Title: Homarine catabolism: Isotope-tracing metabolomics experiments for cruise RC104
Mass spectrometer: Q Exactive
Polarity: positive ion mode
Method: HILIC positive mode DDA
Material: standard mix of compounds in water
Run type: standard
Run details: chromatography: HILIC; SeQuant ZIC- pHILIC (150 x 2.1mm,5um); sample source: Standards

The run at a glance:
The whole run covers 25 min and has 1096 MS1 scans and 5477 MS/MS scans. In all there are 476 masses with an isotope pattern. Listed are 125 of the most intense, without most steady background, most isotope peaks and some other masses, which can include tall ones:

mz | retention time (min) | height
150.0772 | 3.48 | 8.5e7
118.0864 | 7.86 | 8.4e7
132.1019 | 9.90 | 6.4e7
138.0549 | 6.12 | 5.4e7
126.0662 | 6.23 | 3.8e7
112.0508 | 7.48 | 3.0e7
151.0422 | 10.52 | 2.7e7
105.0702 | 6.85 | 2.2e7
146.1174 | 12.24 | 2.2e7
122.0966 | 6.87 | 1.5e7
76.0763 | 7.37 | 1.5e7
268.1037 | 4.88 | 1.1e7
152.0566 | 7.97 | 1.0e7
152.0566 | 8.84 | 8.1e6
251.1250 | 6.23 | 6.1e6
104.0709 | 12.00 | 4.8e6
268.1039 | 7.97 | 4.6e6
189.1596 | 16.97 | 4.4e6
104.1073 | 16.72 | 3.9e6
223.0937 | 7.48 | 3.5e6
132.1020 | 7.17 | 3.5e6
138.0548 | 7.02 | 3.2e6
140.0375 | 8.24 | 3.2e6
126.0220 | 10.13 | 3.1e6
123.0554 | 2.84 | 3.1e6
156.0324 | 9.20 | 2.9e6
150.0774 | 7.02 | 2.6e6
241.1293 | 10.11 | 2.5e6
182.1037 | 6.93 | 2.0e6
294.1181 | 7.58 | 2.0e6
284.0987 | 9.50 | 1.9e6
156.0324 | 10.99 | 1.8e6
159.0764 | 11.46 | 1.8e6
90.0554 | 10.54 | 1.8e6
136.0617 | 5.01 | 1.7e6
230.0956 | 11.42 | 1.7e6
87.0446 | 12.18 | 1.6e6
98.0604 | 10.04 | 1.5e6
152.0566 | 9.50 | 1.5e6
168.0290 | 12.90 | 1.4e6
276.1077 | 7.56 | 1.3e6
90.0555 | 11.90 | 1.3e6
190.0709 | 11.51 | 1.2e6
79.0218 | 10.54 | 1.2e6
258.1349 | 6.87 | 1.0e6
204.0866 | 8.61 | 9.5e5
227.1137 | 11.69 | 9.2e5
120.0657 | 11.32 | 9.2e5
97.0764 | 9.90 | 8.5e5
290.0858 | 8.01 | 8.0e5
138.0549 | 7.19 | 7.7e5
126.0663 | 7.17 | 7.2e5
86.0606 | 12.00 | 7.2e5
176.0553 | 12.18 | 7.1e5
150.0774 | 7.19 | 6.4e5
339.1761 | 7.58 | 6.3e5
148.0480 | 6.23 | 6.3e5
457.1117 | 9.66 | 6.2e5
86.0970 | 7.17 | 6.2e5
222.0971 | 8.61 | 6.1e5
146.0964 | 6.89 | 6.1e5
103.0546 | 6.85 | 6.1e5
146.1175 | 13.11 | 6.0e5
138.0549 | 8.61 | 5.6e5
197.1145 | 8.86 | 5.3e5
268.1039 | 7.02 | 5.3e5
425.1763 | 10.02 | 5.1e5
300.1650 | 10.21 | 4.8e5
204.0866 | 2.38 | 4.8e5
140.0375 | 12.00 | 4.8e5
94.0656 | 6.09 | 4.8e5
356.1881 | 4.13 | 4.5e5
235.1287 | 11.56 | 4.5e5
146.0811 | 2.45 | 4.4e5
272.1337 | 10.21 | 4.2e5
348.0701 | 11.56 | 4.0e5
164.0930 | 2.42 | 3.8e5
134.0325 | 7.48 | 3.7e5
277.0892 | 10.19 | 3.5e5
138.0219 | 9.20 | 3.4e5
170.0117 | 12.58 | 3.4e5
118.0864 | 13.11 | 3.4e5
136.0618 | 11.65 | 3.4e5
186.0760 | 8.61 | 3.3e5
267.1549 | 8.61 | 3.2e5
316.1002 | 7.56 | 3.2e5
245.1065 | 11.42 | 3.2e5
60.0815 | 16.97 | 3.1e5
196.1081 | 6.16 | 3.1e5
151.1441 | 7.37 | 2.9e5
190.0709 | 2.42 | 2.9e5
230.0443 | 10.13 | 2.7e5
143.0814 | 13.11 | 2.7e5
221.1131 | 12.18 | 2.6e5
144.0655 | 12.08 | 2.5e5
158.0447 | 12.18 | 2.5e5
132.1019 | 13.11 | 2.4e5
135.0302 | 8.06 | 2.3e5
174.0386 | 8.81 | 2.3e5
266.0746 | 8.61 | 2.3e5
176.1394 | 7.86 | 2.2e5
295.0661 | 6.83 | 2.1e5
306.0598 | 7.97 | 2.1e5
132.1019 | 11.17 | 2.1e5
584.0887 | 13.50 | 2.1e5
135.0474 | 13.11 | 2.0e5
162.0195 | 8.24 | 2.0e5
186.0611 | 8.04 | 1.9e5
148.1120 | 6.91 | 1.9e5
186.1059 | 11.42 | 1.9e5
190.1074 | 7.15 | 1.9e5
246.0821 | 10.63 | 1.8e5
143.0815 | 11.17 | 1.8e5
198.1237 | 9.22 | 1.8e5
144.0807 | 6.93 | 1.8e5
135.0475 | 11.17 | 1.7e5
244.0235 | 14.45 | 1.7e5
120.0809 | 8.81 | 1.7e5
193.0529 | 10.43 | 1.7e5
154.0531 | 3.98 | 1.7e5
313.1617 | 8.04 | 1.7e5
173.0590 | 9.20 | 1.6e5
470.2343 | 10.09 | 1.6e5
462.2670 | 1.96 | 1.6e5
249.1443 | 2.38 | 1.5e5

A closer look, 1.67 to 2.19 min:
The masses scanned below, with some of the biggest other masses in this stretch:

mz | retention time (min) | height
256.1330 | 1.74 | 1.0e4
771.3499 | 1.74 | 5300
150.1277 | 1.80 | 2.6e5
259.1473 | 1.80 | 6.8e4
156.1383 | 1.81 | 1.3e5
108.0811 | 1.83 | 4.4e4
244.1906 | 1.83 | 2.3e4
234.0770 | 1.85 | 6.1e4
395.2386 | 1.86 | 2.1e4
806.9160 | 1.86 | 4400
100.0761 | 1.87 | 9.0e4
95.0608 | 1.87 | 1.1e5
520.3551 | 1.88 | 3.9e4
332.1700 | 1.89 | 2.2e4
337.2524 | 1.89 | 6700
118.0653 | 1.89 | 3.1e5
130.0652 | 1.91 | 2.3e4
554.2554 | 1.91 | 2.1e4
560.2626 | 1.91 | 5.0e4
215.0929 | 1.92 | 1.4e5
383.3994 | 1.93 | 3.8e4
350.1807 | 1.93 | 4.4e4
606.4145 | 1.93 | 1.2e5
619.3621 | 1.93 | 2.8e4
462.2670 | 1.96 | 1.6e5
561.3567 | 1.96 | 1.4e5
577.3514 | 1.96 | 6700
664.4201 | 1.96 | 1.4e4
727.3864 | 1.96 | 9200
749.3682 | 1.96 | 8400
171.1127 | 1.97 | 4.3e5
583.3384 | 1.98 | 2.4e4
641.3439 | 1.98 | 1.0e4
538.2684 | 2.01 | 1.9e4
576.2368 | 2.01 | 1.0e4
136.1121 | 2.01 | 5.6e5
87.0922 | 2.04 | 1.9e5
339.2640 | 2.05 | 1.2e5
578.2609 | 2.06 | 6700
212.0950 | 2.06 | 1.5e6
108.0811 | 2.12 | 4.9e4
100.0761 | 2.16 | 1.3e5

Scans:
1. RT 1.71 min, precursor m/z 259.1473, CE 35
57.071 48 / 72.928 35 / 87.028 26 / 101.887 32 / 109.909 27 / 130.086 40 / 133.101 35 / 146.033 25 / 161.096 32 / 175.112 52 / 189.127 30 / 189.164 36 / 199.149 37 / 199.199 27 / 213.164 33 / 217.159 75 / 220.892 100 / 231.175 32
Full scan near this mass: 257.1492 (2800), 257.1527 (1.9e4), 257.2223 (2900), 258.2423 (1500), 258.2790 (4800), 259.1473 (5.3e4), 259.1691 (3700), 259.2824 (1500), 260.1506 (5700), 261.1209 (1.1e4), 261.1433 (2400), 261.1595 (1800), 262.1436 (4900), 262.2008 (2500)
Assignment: Small ions: 133.101 C10H13+, 130.086 C6H12NO2+. Formula: undetermined. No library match.

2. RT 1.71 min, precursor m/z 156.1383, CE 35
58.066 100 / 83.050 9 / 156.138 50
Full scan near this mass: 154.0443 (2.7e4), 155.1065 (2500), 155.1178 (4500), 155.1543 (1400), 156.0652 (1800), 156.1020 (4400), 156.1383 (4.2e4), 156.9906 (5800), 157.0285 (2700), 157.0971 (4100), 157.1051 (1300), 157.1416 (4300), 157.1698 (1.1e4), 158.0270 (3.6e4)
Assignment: Likely Triacetonamine, CC1(C)CC(=O)CC(C)(C)N1 (C9H17NO, [M+H]+). Class: Piperidines.
Ranked candidates for C9H17NO [M+H]+:
Triacetonamine, CC1(C)CC(=O)CC(C)(C)N1, p=0.85
something else, p=0.15
Peak assignments:
58.066: C3H8N+ loss of C6H10O
83.050: C5H7O+ loss of C4H11N
156.138: C9H18NO+ (precursor)

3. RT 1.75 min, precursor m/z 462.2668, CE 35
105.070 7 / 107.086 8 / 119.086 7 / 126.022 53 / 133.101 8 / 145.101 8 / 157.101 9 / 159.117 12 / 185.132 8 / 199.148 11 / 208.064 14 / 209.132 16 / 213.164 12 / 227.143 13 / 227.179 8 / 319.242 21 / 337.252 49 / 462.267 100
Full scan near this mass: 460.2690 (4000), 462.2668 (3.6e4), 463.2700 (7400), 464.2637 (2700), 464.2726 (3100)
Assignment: Ion formula probably C26H40NO4S+.
Peak assignments:
105.070: C8H9+
107.086: C8H11+
119.086: C9H11+
126.022: C2H8NO3S+
133.101: C10H13+
145.101: C11H13+
157.101: C12H13+
159.117: C12H15+
185.132: C14H17+
199.148: C15H19+
208.064: C7H14NO4S+
209.132: C16H17+
213.164: C16H21+
227.143: C16H19O+
227.179: C17H23+
462.267: C26H40NO4S+ (precursor)

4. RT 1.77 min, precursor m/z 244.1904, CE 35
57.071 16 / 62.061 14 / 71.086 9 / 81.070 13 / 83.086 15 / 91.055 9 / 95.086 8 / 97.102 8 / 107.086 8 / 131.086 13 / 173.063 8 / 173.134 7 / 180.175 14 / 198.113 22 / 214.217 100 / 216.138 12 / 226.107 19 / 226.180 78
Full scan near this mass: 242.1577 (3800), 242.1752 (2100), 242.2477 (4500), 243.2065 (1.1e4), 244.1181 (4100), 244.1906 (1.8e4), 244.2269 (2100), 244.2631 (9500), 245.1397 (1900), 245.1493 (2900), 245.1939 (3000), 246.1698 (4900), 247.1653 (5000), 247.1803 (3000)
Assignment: Composition C13H26NO3+; not identified further.
Peak assignments:
57.071: C4H9+
62.061: C2H8NO+
71.086: C5H11+
81.070: C6H9+
83.086: C6H11+
91.055: C7H7+
95.086: C7H11+
97.102: C7H13+
107.086: C8H11+
131.086: C10H11+
173.134: C13H17+
180.175: C12H22N+ loss of CH2O2 + H2O
226.180: C13H24NO2+ loss of H2O

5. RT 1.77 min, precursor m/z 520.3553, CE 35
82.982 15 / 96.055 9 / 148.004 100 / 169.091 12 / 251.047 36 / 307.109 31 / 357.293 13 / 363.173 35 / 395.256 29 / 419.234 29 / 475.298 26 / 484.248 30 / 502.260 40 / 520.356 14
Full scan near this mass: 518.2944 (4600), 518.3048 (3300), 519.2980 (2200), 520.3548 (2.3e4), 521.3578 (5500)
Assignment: Ion formula probably C30H51NO4P+. This scan alone may not settle the call.

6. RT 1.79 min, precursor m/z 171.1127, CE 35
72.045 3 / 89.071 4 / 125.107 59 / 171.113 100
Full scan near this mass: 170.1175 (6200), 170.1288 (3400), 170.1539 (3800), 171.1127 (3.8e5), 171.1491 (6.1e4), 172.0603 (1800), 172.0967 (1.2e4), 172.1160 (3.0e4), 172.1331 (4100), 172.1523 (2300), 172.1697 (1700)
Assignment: Ion C8H15N2O2+, likely [M+H]+ of C8H14N2O2; structure open. Class: Carboxylic acids and derivatives.
Peak assignments:
72.045: C3H6NO+ loss of C5H9NO
89.071: C3H9N2O+ loss of C5H6O
125.107: C7H13N2+ loss of CH2O2
171.113: C8H15N2O2+ (precursor)

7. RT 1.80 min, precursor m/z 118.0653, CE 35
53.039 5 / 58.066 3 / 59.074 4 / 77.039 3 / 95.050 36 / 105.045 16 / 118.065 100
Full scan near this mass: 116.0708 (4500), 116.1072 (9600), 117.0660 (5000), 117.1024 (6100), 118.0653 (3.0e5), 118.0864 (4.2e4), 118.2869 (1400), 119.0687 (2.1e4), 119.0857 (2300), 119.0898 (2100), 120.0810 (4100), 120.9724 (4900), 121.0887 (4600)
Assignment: Ion formula probably C8H8N+.

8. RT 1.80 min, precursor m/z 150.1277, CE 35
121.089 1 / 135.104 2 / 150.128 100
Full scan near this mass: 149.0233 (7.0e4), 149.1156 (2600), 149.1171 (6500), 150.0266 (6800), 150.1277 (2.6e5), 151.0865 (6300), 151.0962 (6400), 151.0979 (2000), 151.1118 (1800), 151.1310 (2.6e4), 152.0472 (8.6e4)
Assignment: Composition C10H16N+; not identified further.
Peak assignments:
121.089: C8H11N+•
135.104: C9H13N+•
150.128: C10H16N+ (precursor)

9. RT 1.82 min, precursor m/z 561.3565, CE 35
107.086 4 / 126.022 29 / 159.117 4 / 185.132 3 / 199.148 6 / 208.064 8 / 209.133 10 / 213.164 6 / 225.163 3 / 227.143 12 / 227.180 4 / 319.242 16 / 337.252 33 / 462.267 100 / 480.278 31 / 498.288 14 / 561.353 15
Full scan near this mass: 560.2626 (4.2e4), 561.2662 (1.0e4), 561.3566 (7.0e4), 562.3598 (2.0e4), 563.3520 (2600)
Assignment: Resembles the [M+NH4]+ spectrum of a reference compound (CC(CCC(=O)O)C1CCC2C3C(O)CC4CC(NCCS(=O)(=O)O)CCC4(C)C3CC(O)C12C, m/z 533.3255); the precursor differs by +C2H4. Likely C28H49NO7S, observed as [M+NH4]+. Treat the relationship as a lead only.
Peak assignments:
107.086: C8H11+
126.022: C2H8NO3S+
159.117: C12H15+
185.132: C14H17+
199.148: C15H19+
213.164: C16H21+
225.163: C17H21+
227.143: C16H19O+
227.180: C17H23+
319.242: C16H35N2O2S+
337.252: C16H37N2O3S+
462.267: C26H40NO4S+
480.278: C26H42NO5S+
498.288: C26H44NO6S+
561.353: C28H53N2O7S+ (precursor)

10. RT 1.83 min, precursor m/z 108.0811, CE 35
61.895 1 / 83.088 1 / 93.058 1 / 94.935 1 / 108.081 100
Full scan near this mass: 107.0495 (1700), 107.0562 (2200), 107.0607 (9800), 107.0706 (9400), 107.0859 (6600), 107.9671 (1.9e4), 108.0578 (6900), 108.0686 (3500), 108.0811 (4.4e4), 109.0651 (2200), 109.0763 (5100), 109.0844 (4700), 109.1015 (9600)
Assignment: Ion formula probably C7H10N+.

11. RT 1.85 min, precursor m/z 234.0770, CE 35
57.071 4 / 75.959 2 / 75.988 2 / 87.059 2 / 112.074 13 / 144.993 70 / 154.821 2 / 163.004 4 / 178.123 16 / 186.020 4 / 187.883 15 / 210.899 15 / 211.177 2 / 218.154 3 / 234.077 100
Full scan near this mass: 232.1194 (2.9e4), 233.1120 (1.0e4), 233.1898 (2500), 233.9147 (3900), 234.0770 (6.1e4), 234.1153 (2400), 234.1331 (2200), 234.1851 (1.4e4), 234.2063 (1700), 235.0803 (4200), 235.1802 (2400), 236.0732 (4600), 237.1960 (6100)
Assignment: [M+Na]+ of C7H17NO4S; best candidate, uncertain: C[N+](C)(CCO)CCCS(=O)(=O)[O-]. Class: Organic sulfonic acids and derivatives.
Ranked candidates for C7H17NO4S [M+Na]+:
C[N+](C)(CCO)CCCS(=O)(=O)[O-], p=0.53
something else, p=0.47
Peak assignments:
57.071: C4H9+
112.074: C4H11NNaO+
144.993: C3H6NaO3S+ loss of C4H11NO
163.004: C3H8NaO4S+ loss of C4H9N
234.077: C7H17NNaO4S+ (precursor)

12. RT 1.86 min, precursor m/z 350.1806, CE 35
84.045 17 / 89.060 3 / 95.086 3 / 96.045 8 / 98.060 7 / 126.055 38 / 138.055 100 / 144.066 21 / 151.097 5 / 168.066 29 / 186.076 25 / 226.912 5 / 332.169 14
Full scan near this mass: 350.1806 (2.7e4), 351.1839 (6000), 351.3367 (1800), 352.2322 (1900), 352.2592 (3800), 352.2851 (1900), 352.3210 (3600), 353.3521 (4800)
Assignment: Ion C15H28NO8+, likely [M+H]+ of C15H27NO8; structure open. Class: Organooxygen compounds.
Peak assignments:
84.045: C4H6NO+
96.045: C5H6NO+
98.060: C5H8NO+
126.055: C6H8NO2+
138.055: C7H8NO2+
144.066: C6H10NO3+
151.097: C6H15O4+
168.066: C8H10NO3+
186.076: C8H12NO4+

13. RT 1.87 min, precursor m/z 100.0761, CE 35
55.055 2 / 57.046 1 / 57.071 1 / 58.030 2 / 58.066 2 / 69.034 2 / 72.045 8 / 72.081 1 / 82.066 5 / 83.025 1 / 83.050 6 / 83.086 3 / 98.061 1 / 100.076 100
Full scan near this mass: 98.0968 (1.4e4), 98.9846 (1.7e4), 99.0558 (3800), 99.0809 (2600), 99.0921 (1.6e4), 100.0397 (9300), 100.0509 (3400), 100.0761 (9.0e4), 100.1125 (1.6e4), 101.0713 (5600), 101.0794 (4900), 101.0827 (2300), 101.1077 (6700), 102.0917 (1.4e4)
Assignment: Ion C5H10NO+, likely [M+H]+ of C5H9NO; structure open.
Ranked candidates for C5H9NO [M+H]+:
Butyl isocyanate, CCCCN=C=O, p=0.17
4-ethylazetidin-2-one, CCC1CC(=O)N1, p=0.07
something else, p=0.76
Peak assignments:
55.055: C4H7+ loss of CH3NO
57.071: C4H9+ loss of HNCO
58.030: C2H4NO+ loss of C3H6
58.066: C3H8N+ loss of C2H2O
69.034: C4H5O+ loss of CH5N
72.045: C3H6NO+ loss of C2H4
72.081: C4H10N+ loss of CO
82.066: C5H8N+ loss of H2O
83.050: C5H7O+ loss of NH3
100.076: C5H10NO+ (precursor)

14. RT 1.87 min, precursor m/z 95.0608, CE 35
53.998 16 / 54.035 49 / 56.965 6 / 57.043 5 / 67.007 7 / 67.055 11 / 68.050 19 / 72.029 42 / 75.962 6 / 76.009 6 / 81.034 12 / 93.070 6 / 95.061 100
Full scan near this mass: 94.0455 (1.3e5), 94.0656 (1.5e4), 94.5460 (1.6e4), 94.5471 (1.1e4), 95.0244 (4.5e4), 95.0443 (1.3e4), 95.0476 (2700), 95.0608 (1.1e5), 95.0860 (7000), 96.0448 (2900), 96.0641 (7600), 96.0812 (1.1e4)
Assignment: Mass differences fit HCN to 68.050. Formula: undetermined. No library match.

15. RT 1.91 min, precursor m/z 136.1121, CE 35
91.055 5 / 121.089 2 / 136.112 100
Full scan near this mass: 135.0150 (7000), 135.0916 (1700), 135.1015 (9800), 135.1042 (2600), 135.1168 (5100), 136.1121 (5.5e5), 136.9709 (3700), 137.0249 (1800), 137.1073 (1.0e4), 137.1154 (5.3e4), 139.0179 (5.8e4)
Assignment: Composition C9H14N+; not identified further.
Peak assignments:
91.055: C7H7+ loss of C2H7N
121.089: C8H11N+•
136.112: C9H14N+ (precursor)

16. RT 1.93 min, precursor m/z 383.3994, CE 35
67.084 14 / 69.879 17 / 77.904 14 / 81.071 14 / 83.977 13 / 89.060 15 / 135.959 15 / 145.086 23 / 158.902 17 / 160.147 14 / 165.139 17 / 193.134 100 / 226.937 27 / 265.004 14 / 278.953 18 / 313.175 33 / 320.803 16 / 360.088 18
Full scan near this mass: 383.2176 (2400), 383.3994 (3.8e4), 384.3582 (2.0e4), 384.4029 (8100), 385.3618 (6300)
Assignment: Small ions: 165.139 C10H17N2+, 145.086 C7H13O3+, 89.060 C4H9O2+, 81.071 C6H9+. Formula: undetermined. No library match.

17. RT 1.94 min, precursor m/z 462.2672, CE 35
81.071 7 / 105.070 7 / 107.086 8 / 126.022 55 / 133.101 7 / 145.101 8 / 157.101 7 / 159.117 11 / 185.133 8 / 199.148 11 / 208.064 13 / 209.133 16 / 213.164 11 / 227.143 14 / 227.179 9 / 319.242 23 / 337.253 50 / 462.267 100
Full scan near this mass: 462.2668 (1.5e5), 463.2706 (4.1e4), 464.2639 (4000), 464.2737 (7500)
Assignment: Appears at about the same time as scan 9, whose fragments include this mass, so it may be a piece formed before the scan. Without that clue: Ion formula probably C26H40NO4S+.
Peak assignments:
81.071: C6H9+
105.070: C8H9+
107.086: C8H11+
126.022: C2H8NO3S+
133.101: C10H13+
145.101: C11H13+
157.101: C12H13+
159.117: C12H15+
185.133: C14H17+
199.148: C15H19+
208.064: C7H14NO4S+
209.133: C16H17+
213.164: C16H21+
227.143: C16H19O+
227.179: C17H23+
319.242: C24H31+
337.253: C24H33O+
462.267: C26H40NO4S+ (precursor)

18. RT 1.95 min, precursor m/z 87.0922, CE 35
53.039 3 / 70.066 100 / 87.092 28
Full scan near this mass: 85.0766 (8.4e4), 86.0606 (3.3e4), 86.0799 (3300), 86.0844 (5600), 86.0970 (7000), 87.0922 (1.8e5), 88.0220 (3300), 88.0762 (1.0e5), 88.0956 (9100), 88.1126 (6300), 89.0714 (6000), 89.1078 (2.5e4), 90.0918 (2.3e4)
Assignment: Ion C4H11N2+, likely [M+H]+ of C4H10N2; structure open.
Ranked candidates for C4H10N2 [M+H]+:
2-methylprop-1-ene-1,1-diamine, CC(C)=C(N)N, p=0.11
1-imino-2-methylpropan-2-amine, CC(C)(N)C=N, p=0.04
but-3-ene-1,1-diamine, C=CCC(N)N, p=0.04
2-(methylideneamino)propan-2-amine, C=NC(C)(C)N, p=0.04
pyrrolidin-3-amine, NC1CCNC1, p=0.03
something else, p=0.74
Peak assignments:
70.066: C4H8N+ loss of NH3
87.092: C4H11N2+ (precursor)

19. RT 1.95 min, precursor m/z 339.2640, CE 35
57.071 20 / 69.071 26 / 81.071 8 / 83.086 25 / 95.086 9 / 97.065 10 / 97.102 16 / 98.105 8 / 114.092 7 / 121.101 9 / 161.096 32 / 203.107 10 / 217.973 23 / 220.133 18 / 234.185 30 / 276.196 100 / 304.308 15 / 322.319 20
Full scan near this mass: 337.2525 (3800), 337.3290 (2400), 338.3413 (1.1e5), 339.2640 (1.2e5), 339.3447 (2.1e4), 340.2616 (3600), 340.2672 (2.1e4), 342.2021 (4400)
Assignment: Formula candidates: C19H35N2O3+, score 0.55. If right, neutral C19H34N2O3, [M+H]+. If C19H35N2O3+: fragment formulas: 276.196 C17H26NO2+, 234.185 C15H24NO+, 161.096 C11H13O+, 121.101 C9H13+, 114.092 C6H12NO+, 97.102 C7H13+, 97.065 C6H9O+, 95.086 C7H11+, 83.086 C6H11+, 81.071 C6H9+, 69.071 C5H9+, 57.071 C4H9+. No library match.

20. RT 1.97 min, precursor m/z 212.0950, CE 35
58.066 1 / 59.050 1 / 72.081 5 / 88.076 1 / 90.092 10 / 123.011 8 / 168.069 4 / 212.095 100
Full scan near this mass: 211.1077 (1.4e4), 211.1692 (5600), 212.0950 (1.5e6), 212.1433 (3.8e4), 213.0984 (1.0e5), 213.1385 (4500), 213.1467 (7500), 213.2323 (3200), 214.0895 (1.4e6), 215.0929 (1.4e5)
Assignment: Composition C7H18NO4S+; not identified further. Class: Organic sulfonic acids and derivatives.
Peak assignments:
58.066: C3H8N+
59.050: C3H7O+
72.081: C4H10N+
88.076: C4H10NO+
90.092: C4H12NO+
123.011: C3H7O3S+ loss of C4H11NO
168.069: C5H14NO3S+ loss of C2H4O
212.095: C7H18NO4S+ (precursor)

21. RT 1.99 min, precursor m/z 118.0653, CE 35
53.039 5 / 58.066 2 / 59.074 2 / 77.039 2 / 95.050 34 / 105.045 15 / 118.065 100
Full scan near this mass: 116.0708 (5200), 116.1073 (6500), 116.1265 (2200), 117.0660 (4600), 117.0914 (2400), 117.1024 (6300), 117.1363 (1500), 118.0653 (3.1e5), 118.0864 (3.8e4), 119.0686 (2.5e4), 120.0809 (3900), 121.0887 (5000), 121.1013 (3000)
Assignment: Ion formula probably C8H8N+.

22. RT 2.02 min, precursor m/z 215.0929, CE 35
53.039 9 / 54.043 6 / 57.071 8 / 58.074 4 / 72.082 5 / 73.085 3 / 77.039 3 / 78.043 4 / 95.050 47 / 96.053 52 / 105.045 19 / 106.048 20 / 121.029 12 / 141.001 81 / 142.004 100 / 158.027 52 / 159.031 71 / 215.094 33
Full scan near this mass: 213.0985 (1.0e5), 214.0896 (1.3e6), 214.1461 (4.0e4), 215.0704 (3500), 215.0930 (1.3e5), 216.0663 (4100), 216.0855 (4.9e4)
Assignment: Mass differences fit C4H8 to 159.031. Small ions: 105.045 C6H5N2+, 95.050 C6H7O+. Formula: undetermined. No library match.

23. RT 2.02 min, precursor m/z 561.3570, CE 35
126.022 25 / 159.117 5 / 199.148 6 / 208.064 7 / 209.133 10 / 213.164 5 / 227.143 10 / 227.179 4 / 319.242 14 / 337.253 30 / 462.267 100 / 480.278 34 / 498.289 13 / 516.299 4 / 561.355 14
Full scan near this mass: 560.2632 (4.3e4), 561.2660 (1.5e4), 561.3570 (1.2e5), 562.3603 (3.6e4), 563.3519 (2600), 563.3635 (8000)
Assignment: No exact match. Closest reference: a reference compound, CC(CCC(=O)O)C1CCC2C3C(O)CC4CC(NCCS(=O)(=O)O)CCC4(C)C3CC(O)C12C ([M+NH4]+ 533.3255), shifted by +28.0313 (+C2H4). So [M+NH4]+ of C28H49NO7S. The scaffold is a hypothesis.
Peak assignments:
126.022: C2H8NO3S+
159.117: C12H15+
199.148: C15H19+
213.164: C16H21+
227.143: C16H19O+
227.179: C17H23+
319.242: C16H35N2O2S+
337.253: C16H37N2O3S+
462.267: C26H40NO4S+
480.278: C26H42NO5S+
498.289: C26H44NO6S+
516.299: C26H46NO7S+ loss of C2H7N
561.355: C28H53N2O7S+ (precursor)

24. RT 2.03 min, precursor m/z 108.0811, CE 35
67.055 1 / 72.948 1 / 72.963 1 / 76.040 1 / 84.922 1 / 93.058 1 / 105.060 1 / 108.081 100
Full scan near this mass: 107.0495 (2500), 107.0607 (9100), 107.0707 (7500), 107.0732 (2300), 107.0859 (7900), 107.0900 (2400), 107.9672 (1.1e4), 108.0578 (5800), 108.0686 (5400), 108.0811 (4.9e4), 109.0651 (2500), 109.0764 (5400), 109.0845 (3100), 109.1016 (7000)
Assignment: Ion formula probably C7H10N+. This scan alone may not settle the call.

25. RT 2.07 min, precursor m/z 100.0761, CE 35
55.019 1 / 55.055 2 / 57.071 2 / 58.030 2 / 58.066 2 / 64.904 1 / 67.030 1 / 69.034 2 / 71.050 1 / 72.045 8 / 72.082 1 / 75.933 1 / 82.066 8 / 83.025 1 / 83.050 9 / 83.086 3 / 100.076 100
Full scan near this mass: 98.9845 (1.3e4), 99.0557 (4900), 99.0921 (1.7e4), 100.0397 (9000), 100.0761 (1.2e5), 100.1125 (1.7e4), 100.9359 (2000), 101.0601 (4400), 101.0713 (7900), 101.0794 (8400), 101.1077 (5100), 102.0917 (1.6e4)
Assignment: Ion C5H10NO+, likely [M+H]+ of C5H9NO; structure open.
Ranked candidates for C5H9NO [M+H]+:
Butyl isocyanate, CCCCN=C=O, p=0.16
4-ethylazetidin-2-one, CCC1CC(=O)N1, p=0.07
something else, p=0.77
Peak assignments:
55.019: C3H3O+ loss of C2H7N
55.055: C4H7+ loss of CH3NO
57.071: C4H9+ loss of HNCO
58.030: C2H4NO+ loss of C3H6
58.066: C3H8N+ loss of C2H2O
69.034: C4H5O+ loss of CH5N
71.050: C4H7O+ loss of CH3N
72.045: C3H6NO+ loss of C2H4
72.082: C4H10N+ loss of CO
82.066: C5H8N+ loss of H2O
83.050: C5H7O+ loss of NH3
100.076: C5H10NO+ (precursor)

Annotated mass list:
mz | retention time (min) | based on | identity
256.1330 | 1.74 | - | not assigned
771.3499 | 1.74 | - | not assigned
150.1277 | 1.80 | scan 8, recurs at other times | C10H16N+ (perhaps background, or a peak's tail)
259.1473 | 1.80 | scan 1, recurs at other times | not assigned (perhaps background, or a peak's tail)
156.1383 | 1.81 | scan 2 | likely Triacetonamine, C9H17NO [M+H]+, usually a lab contaminant
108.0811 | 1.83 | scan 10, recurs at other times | tentatively C7H10N+ (perhaps background, or a peak's tail)
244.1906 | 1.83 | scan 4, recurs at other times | C13H26NO3+ (perhaps background, or a peak's tail)
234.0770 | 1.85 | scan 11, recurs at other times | tentatively C[N+](C)(CCO)CCCS(=O)(=O)[O-], C7H17NO4S [M+Na]+, usually a lab contaminant (perhaps background, or a peak's tail)
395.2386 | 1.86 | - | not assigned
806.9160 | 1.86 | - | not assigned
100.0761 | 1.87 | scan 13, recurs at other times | probably C5H9NO [M+H]+ (perhaps background, or a peak's tail)
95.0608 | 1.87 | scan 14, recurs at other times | not assigned (perhaps background, or a peak's tail)
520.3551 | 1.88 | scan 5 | tentatively C30H51NO4P+
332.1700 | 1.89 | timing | probably [M+H-H2O]+ of the molecule that gives 350.1807 (C15H27NO8)
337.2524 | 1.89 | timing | probably an in-source fragment of the molecule that gives 561.3567 (C28H49NO7S)
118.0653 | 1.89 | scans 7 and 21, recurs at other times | tentatively C8H8N+ (perhaps background, or a peak's tail)
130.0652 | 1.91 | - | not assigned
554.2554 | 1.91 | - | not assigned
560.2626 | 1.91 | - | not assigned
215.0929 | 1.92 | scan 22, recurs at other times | not assigned (perhaps background, or a peak's tail)
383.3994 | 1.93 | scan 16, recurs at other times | not assigned (perhaps background, or a peak's tail)
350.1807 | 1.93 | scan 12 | probably C15H27NO8 [M+H]+
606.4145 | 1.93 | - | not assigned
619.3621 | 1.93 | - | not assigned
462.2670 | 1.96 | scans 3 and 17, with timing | C26H40NO4S+, probably an in-source fragment of the molecule that gives 561.3567 (C28H49NO7S)
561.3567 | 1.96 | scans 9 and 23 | probably C28H49NO7S [M+NH4]+
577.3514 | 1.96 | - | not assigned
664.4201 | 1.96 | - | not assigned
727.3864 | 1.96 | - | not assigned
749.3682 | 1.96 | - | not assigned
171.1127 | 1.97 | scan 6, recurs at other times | probably C8H14N2O2 [M+H]+ (perhaps background, or a peak's tail)
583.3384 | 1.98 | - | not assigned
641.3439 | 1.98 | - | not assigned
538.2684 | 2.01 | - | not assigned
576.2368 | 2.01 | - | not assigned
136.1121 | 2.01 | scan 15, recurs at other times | C9H14N+ (perhaps background, or a peak's tail)
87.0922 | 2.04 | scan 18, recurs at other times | probably C4H10N2 [M+H]+ (perhaps background, or a peak's tail)
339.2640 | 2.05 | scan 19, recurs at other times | not assigned (perhaps background, or a peak's tail)
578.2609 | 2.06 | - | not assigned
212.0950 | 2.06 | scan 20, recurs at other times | C7H18NO4S+ (perhaps background, or a peak's tail)
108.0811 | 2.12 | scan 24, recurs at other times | tentatively C7H10N+ (perhaps background, or a peak's tail)
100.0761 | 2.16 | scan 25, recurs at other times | probably C5H9NO [M+H]+ (perhaps background, or a peak's tail)

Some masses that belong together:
- At 1.93 min, 2 masses probably come from one molecule, C15H27NO8: 350.1807 [M+H]+ and 332.1700 [M+H-H2O]+.
- At 1.96 min, 3 masses probably come from one molecule, C28H49NO7S: 561.3567 [M+NH4]+, 337.2524 fragment and 462.2670 fragment.